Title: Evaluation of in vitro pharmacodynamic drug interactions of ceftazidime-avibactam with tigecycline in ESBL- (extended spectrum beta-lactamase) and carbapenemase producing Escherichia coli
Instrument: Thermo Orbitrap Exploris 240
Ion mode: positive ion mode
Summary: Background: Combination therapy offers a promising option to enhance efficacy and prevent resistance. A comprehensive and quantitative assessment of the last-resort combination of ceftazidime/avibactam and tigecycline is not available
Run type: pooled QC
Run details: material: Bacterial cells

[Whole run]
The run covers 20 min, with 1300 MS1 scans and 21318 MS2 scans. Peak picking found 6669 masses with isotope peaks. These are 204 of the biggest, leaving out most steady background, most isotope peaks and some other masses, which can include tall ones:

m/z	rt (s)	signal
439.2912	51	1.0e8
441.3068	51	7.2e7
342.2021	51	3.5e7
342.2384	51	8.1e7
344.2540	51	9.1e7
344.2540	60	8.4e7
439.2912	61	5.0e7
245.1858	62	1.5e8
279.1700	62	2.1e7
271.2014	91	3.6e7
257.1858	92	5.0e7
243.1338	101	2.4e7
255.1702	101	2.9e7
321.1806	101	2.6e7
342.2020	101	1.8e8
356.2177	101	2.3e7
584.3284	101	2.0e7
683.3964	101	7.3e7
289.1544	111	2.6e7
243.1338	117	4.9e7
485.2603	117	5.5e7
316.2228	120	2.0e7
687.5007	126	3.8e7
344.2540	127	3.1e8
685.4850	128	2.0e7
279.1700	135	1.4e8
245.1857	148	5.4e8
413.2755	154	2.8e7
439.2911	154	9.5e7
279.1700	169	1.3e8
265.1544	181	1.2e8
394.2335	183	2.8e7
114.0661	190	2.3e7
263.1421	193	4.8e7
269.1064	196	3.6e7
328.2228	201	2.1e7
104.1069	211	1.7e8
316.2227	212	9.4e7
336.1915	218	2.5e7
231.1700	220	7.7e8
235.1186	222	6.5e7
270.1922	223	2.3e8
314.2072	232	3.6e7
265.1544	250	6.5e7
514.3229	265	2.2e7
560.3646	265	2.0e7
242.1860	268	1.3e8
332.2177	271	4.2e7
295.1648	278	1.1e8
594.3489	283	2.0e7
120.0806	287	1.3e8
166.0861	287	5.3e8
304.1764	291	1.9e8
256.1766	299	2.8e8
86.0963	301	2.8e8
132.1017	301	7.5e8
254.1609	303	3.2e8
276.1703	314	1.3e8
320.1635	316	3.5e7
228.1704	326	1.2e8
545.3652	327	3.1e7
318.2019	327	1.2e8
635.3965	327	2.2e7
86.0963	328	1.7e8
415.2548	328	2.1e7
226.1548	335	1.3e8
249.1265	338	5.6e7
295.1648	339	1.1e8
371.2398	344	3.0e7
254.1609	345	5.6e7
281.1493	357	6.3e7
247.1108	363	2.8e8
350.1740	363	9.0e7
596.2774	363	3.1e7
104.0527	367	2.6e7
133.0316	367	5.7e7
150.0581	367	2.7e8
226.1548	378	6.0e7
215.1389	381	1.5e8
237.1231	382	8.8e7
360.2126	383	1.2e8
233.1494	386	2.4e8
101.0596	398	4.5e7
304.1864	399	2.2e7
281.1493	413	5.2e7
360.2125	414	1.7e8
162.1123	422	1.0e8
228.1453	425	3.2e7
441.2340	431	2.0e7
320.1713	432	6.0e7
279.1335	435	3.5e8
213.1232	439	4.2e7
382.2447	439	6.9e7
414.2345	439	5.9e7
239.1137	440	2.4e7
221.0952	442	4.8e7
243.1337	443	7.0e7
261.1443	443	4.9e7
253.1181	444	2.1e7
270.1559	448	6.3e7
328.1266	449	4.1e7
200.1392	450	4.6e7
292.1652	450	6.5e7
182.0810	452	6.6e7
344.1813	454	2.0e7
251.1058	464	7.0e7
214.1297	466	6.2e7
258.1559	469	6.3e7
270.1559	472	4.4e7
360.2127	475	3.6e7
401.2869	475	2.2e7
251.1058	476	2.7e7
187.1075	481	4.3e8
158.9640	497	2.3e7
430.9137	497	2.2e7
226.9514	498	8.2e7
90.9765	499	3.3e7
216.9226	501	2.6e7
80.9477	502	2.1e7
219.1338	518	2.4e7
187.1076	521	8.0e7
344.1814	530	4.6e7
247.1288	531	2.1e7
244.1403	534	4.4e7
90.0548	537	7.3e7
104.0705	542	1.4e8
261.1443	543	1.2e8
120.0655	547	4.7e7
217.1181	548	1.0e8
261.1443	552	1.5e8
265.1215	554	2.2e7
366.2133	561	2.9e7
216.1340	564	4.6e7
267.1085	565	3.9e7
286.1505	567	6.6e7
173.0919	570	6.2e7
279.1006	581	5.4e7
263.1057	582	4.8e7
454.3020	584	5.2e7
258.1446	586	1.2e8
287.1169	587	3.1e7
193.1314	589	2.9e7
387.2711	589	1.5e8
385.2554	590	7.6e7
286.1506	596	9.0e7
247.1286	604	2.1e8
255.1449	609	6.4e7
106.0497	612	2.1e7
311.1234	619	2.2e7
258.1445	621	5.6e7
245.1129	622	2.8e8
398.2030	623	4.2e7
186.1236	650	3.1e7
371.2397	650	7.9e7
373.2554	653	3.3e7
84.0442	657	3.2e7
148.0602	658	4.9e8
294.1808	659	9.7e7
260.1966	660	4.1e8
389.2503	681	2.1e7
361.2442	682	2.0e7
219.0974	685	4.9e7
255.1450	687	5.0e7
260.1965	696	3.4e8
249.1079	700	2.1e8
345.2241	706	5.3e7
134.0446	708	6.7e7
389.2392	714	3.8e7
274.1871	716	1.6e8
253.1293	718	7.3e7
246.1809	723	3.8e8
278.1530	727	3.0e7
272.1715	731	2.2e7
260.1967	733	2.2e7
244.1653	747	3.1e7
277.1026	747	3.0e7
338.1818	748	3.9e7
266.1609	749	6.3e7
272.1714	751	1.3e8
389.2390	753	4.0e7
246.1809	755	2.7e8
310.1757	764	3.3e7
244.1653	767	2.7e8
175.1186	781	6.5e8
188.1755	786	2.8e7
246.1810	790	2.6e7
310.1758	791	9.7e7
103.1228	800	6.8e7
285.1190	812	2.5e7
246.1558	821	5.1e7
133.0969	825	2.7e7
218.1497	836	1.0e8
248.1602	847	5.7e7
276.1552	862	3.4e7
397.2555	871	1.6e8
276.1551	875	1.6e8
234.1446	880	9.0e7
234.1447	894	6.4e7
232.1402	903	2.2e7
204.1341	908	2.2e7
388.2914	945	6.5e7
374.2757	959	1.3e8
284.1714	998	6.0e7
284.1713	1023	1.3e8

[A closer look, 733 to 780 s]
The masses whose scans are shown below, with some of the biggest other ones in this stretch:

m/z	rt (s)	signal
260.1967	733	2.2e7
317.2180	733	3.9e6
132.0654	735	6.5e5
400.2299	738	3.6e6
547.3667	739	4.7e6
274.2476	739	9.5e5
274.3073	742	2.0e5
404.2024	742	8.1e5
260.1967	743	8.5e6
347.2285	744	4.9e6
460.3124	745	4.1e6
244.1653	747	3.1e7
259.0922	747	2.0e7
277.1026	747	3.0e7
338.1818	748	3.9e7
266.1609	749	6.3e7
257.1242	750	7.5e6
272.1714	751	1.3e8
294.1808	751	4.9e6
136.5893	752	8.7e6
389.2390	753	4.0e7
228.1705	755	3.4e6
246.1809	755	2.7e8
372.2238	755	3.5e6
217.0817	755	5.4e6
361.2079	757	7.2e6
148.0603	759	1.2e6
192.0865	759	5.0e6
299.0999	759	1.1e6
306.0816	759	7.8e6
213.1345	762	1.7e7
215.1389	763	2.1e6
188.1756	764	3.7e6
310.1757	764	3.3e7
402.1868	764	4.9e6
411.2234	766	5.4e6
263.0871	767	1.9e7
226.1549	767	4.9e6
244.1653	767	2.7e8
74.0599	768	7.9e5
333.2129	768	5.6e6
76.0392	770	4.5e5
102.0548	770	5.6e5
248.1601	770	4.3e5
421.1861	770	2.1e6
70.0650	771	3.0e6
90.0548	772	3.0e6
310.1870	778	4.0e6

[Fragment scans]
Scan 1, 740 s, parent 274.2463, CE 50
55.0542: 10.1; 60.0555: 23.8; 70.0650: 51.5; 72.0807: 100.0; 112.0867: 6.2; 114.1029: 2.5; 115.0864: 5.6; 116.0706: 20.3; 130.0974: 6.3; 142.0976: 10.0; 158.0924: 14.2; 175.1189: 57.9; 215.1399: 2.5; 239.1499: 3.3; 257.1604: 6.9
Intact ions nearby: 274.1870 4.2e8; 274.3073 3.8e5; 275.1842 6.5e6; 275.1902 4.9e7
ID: Low-mass fragments fit 72.0807 C4H10N+, 70.0650 C4H8N+, 55.0542 C4H7+. Formula: undetermined. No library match. The spectrum may be mixed.

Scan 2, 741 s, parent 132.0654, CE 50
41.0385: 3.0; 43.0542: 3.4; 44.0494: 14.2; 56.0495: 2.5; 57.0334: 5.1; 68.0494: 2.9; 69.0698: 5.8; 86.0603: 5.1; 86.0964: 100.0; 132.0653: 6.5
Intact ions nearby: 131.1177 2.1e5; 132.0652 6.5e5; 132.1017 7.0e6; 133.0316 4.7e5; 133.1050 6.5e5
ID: Ion formula C5H10NO3+; adduct and structure open. Some main peaks are unassigned, so the spectrum may be mixed. The spectrum may be mixed.

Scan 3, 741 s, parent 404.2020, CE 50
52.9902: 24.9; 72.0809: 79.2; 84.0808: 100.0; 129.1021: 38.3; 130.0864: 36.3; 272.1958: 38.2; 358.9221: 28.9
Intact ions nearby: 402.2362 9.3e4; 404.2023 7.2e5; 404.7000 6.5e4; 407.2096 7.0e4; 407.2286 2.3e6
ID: Low-mass fragments fit 130.0864 C6H12NO2+, 129.1021 C6H13N2O+, 84.0808 C5H10N+, 72.0809 C4H10N+. Ranked ion formulas (unconfirmed): C17H30N3O8+, score 0.27. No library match.

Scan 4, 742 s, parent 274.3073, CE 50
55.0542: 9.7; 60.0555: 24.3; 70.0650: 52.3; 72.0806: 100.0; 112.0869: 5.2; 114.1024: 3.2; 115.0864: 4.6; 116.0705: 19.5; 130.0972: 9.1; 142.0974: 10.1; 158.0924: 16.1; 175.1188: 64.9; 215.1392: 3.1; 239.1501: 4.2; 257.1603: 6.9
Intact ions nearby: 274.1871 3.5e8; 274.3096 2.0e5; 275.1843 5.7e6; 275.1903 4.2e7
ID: Low-mass fragments fit 72.0806 C4H10N+, 70.0650 C4H8N+, 55.0542 C4H7+. Formula: undetermined. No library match. The spectrum may be mixed.

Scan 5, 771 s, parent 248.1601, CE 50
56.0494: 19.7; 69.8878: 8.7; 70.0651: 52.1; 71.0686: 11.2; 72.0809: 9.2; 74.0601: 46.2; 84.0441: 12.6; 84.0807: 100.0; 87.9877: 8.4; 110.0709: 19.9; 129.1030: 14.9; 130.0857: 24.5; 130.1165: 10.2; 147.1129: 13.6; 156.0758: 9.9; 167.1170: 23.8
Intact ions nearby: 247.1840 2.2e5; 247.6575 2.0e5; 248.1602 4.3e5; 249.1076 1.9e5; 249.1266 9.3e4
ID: [M+H]+ of C10H21N3O4; probably Thr-Lys, CC(O)C(N)C(=O)NC(CCCCN)C(=O)O or a near isomer. Estimated probability 0.70. Likely class: Carboxylic acids and derivatives.
Peak formulas, by exact mass: m/z 56.0494 C3H6N+ | m/z 70.0651 C4H8N+ | m/z 72.0809 C4H10N+ | m/z 74.0601 C3H8NO+ | m/z 84.0441 C4H6NO+ | m/z 84.0807 C5H10N+ | m/z 110.0709 C5H8N3+ | m/z 129.1030 C6H13N2O+ | m/z 130.0857 C6H12NO2+ | m/z 147.1129 C6H15N2O2+ | m/z 167.1170 C9H15N2O+

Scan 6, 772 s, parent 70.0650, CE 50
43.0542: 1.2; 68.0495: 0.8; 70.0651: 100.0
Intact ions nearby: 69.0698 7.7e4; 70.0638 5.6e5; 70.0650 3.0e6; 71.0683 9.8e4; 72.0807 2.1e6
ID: Ion formula C4H8N+; adduct and structure open. Estimated probability 0.99.
Peak formulas, by exact mass: m/z 43.0542 C3H7+ (loss of HCN) | m/z 70.0651 C4H8N+ precursor

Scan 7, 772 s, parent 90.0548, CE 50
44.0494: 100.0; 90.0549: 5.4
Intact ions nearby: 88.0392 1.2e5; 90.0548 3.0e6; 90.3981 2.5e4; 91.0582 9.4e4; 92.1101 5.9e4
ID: Tentatively Alanine, CC(N)C(=O)O (C3H7NO2, [M+H]+). Estimated probability 0.51.
Candidates for C3H7NO2 [M+H]+, with the chance of each: Alanine, CC(N)C(=O)O: 0.51 | Sarcosine, CNCC(=O)O: 0.13 | none of these: 0.36
Peak formulas, by exact mass: m/z 44.0494 C2H6N+ (loss of CH2O2) | m/z 90.0549 C3H8NO2+ precursor

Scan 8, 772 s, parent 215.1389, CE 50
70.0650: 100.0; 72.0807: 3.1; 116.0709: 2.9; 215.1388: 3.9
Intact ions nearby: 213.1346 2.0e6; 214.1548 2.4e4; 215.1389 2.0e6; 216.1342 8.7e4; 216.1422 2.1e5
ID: [M+H]+ of C10H18N2O3; probably H-Pro-Val-OH, CC(C)C(NC(=O)C1CCCN1)C(=O)O or a near isomer. Estimated probability 0.78.
Peak formulas, by exact mass: m/z 70.0650 C4H8N+ | m/z 215.1388 C10H19N2O3+ precursor

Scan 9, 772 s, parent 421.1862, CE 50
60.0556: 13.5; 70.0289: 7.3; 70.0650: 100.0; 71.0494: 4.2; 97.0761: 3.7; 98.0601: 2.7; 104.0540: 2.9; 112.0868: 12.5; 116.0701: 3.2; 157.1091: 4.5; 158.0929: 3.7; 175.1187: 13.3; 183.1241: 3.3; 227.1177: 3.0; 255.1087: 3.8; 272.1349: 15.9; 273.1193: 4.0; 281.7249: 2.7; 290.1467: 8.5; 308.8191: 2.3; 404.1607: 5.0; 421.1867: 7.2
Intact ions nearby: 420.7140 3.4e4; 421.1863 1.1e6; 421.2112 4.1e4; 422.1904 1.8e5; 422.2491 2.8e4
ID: [M+H]+ of C15H28N6O6S; a weak lead is Arg-Asp-Met, CSCCC(NC(=O)C(CC(=O)O)NC(=O)C(N)CCCN=C(N)N)C(=O)O or something close to it. Estimated probability 0.58.
Peak formulas, by exact mass: m/z 70.0289 C3H4NO+ | m/z 70.0650 C4H8N+ | m/z 71.0494 C4H7O+ | m/z 112.0868 C5H10N3+ | m/z 157.1091 C6H13N4O+ | m/z 175.1187 C6H15N4O2+ | m/z 272.1349 C10H18N5O4+ | m/z 404.1607 C15H26N5O6S+ (loss of NH3) | m/z 421.1867 C15H29N6O6S+ precursor

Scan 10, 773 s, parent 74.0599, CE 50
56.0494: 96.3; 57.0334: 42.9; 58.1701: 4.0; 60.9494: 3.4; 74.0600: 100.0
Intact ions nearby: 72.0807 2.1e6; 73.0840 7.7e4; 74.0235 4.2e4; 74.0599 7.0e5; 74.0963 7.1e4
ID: Ion formula C3H8NO+; adduct and structure open. May be an in-source fragment. Estimated probability 0.99.
Peak formulas, by exact mass: m/z 56.0494 C3H6N+ (loss of H2O) | m/z 57.0334 C3H5O+ (loss of NH3) | m/z 74.0600 C3H8NO+ precursor

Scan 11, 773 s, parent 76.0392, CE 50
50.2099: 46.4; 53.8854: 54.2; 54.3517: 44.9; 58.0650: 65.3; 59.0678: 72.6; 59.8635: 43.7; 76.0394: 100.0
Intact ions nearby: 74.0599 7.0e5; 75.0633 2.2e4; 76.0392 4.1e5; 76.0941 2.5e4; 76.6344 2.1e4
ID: Best ion formula, uncertain: C2H6NO2+. Some main peaks are unassigned, so the spectrum may be mixed.

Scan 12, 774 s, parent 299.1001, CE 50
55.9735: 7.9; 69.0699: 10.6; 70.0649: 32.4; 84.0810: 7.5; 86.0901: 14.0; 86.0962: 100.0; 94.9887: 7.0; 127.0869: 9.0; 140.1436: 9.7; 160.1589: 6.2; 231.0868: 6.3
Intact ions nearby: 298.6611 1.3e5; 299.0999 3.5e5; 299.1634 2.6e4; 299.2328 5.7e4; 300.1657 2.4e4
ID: [M+K]+ of C11H20N2O5; a weak lead is Leu-Glu, CC(C)CC(N)C(=O)NC(CCC(=O)O)C(=O)O or something close to it. This ion alone may not settle the call. Estimated probability 0.66.
Peak formulas, by exact mass: m/z 69.0699 C5H9+ | m/z 70.0649 C4H8N+ | m/z 84.0810 C5H10N+ | m/z 86.0962 C5H12N+ | m/z 94.9887 C3H4KO+ | m/z 127.0869 C6H11N2O+ | m/z 140.1436 C9H18N+

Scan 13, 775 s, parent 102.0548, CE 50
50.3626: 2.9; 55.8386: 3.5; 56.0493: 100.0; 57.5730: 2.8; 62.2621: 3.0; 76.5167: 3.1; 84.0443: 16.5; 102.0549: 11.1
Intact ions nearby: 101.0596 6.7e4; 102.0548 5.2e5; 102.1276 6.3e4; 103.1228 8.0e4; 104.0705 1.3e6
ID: Ion formula C4H8NO2+; adduct and structure open. May be an in-source fragment. Estimated probability 1.00.
Peak formulas, by exact mass: m/z 56.0493 C3H6N+ (loss of CH2O2) | m/z 84.0443 C4H6NO+ (loss of H2O) | m/z 102.0549 C4H8NO2+ precursor

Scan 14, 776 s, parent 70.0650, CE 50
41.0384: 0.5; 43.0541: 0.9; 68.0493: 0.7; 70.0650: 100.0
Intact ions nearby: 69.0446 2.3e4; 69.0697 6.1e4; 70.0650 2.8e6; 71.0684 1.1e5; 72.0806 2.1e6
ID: Ion formula C4H8N+; adduct and structure open. Estimated probability 0.99.
Peak formulas, by exact mass: m/z 41.0384 C3H5+ (loss of CH3N) | m/z 43.0541 C3H7+ (loss of HCN) | m/z 70.0650 C4H8N+ precursor

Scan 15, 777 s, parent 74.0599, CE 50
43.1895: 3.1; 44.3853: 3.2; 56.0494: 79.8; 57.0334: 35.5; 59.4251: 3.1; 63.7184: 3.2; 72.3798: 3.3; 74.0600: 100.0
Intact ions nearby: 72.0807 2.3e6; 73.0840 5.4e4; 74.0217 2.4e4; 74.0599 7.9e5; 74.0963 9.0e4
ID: Ion C3H8NO+, likely [M+H]+ of C3H7NO; structure open. Estimated probability 0.89.
Candidates for C3H7NO [M+H]+, with the chance of each: Aminoacetone, CC(=O)CN: 0.39 | Propanamide, CCC(N)=O: 0.09 | 2-aminoprop-2-en-1-ol, C=C(N)CO: 0.03 | none of these: 0.49
Peak formulas, by exact mass: m/z 56.0494 C3H6N+ (loss of H2O) | m/z 57.0334 C3H5O+ (loss of NH3) | m/z 74.0600 C3H8NO+ precursor

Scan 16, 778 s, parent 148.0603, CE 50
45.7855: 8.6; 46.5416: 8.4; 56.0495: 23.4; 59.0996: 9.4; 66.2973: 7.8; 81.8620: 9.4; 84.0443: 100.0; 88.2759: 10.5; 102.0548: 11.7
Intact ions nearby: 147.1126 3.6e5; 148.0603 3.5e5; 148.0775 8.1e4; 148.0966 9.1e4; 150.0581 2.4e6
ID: [M+H]+ of C5H9NO4; probably glutamic acid, NC(CCC(=O)O)C(=O)O or a near isomer. Estimated probability 0.75.
Candidates for C5H9NO4 [M+H]+, with the chance of each: glutamic acid, NC(CCC(=O)O)C(=O)O: 0.47 | none of these: 0.53
Peak formulas, by exact mass: m/z 56.0495 C3H6N+ (loss of C2H4O4) | m/z 84.0443 C4H6NO+ (loss of CH2O2 + H2O) | m/z 102.0548 C4H8NO2+ (loss of CH2O2)

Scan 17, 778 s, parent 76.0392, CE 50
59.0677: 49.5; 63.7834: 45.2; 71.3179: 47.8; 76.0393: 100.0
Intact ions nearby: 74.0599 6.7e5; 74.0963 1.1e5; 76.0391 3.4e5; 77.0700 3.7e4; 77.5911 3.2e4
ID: Best ion formula, uncertain: C2H6NO2+. This scan alone may not settle the call.

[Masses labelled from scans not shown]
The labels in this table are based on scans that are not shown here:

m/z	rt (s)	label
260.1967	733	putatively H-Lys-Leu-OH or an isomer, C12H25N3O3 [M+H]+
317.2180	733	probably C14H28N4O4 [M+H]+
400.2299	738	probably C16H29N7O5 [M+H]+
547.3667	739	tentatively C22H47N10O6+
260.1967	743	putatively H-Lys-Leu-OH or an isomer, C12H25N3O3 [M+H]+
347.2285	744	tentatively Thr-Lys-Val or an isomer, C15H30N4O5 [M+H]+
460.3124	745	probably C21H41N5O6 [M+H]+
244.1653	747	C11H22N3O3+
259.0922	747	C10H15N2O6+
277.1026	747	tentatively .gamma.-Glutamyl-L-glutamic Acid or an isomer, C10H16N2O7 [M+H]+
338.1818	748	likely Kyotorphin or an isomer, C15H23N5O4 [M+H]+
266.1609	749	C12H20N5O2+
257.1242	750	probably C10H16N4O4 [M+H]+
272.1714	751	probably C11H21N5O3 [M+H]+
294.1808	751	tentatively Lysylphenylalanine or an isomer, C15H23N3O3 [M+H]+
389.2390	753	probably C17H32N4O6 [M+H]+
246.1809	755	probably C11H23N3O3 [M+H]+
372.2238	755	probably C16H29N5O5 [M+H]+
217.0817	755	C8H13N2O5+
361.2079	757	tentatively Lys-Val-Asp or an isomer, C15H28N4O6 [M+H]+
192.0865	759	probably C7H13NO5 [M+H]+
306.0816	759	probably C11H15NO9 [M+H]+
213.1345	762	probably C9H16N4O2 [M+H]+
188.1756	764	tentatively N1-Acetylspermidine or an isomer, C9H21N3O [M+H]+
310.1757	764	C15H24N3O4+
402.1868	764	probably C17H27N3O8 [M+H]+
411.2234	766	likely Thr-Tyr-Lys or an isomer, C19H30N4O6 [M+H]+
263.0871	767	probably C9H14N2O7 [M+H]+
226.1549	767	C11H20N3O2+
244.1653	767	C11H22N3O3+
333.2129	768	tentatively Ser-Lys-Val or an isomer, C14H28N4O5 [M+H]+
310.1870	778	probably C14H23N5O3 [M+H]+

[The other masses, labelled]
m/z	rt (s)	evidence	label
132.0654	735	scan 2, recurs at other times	probably C5H10NO3+ (the spectrum may be mixed) (perhaps background, or a peak's tail)
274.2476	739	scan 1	no label
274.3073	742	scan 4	no label
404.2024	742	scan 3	no label
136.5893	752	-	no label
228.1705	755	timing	probably [M+H-H2O]+ of the molecule that gives 246.1809 (C11H23N3O3)
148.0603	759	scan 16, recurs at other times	likely glutamic acid or an isomer, C5H9NO4 [M+H]+ (perhaps background, or a peak's tail)
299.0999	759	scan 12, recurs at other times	tentatively Leu-Glu or an isomer, C11H20N2O5 [M+K]+ (perhaps background, or a peak's tail)
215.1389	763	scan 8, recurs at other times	likely H-Pro-Val-OH or an isomer, C10H18N2O3 [M+H]+ (perhaps background, or a peak's tail)
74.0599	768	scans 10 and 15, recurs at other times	probably C3H7NO [M+H]+ (perhaps background, or a peak's tail)
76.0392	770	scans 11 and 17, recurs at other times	tentatively C2H6NO2+ (the spectrum may be mixed) (perhaps background, or a peak's tail)
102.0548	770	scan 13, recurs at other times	C4H8NO2+ (perhaps background, or a peak's tail)
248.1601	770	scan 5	likely Thr-Lys or an isomer, C10H21N3O4 [M+H]+
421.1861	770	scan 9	tentatively Arg-Asp-Met or an isomer, C15H28N6O6S [M+H]+
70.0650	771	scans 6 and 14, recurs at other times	C4H8N+ (perhaps background, or a peak's tail)
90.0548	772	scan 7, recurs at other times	tentatively Alanine, C3H7NO2 [M+H]+ (perhaps background, or a peak's tail)

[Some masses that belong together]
- At 755 s, 2 masses probably come from one molecule, C11H23N3O3: 246.1809 [M+H]+ and 228.1705 [M+H-H2O]+.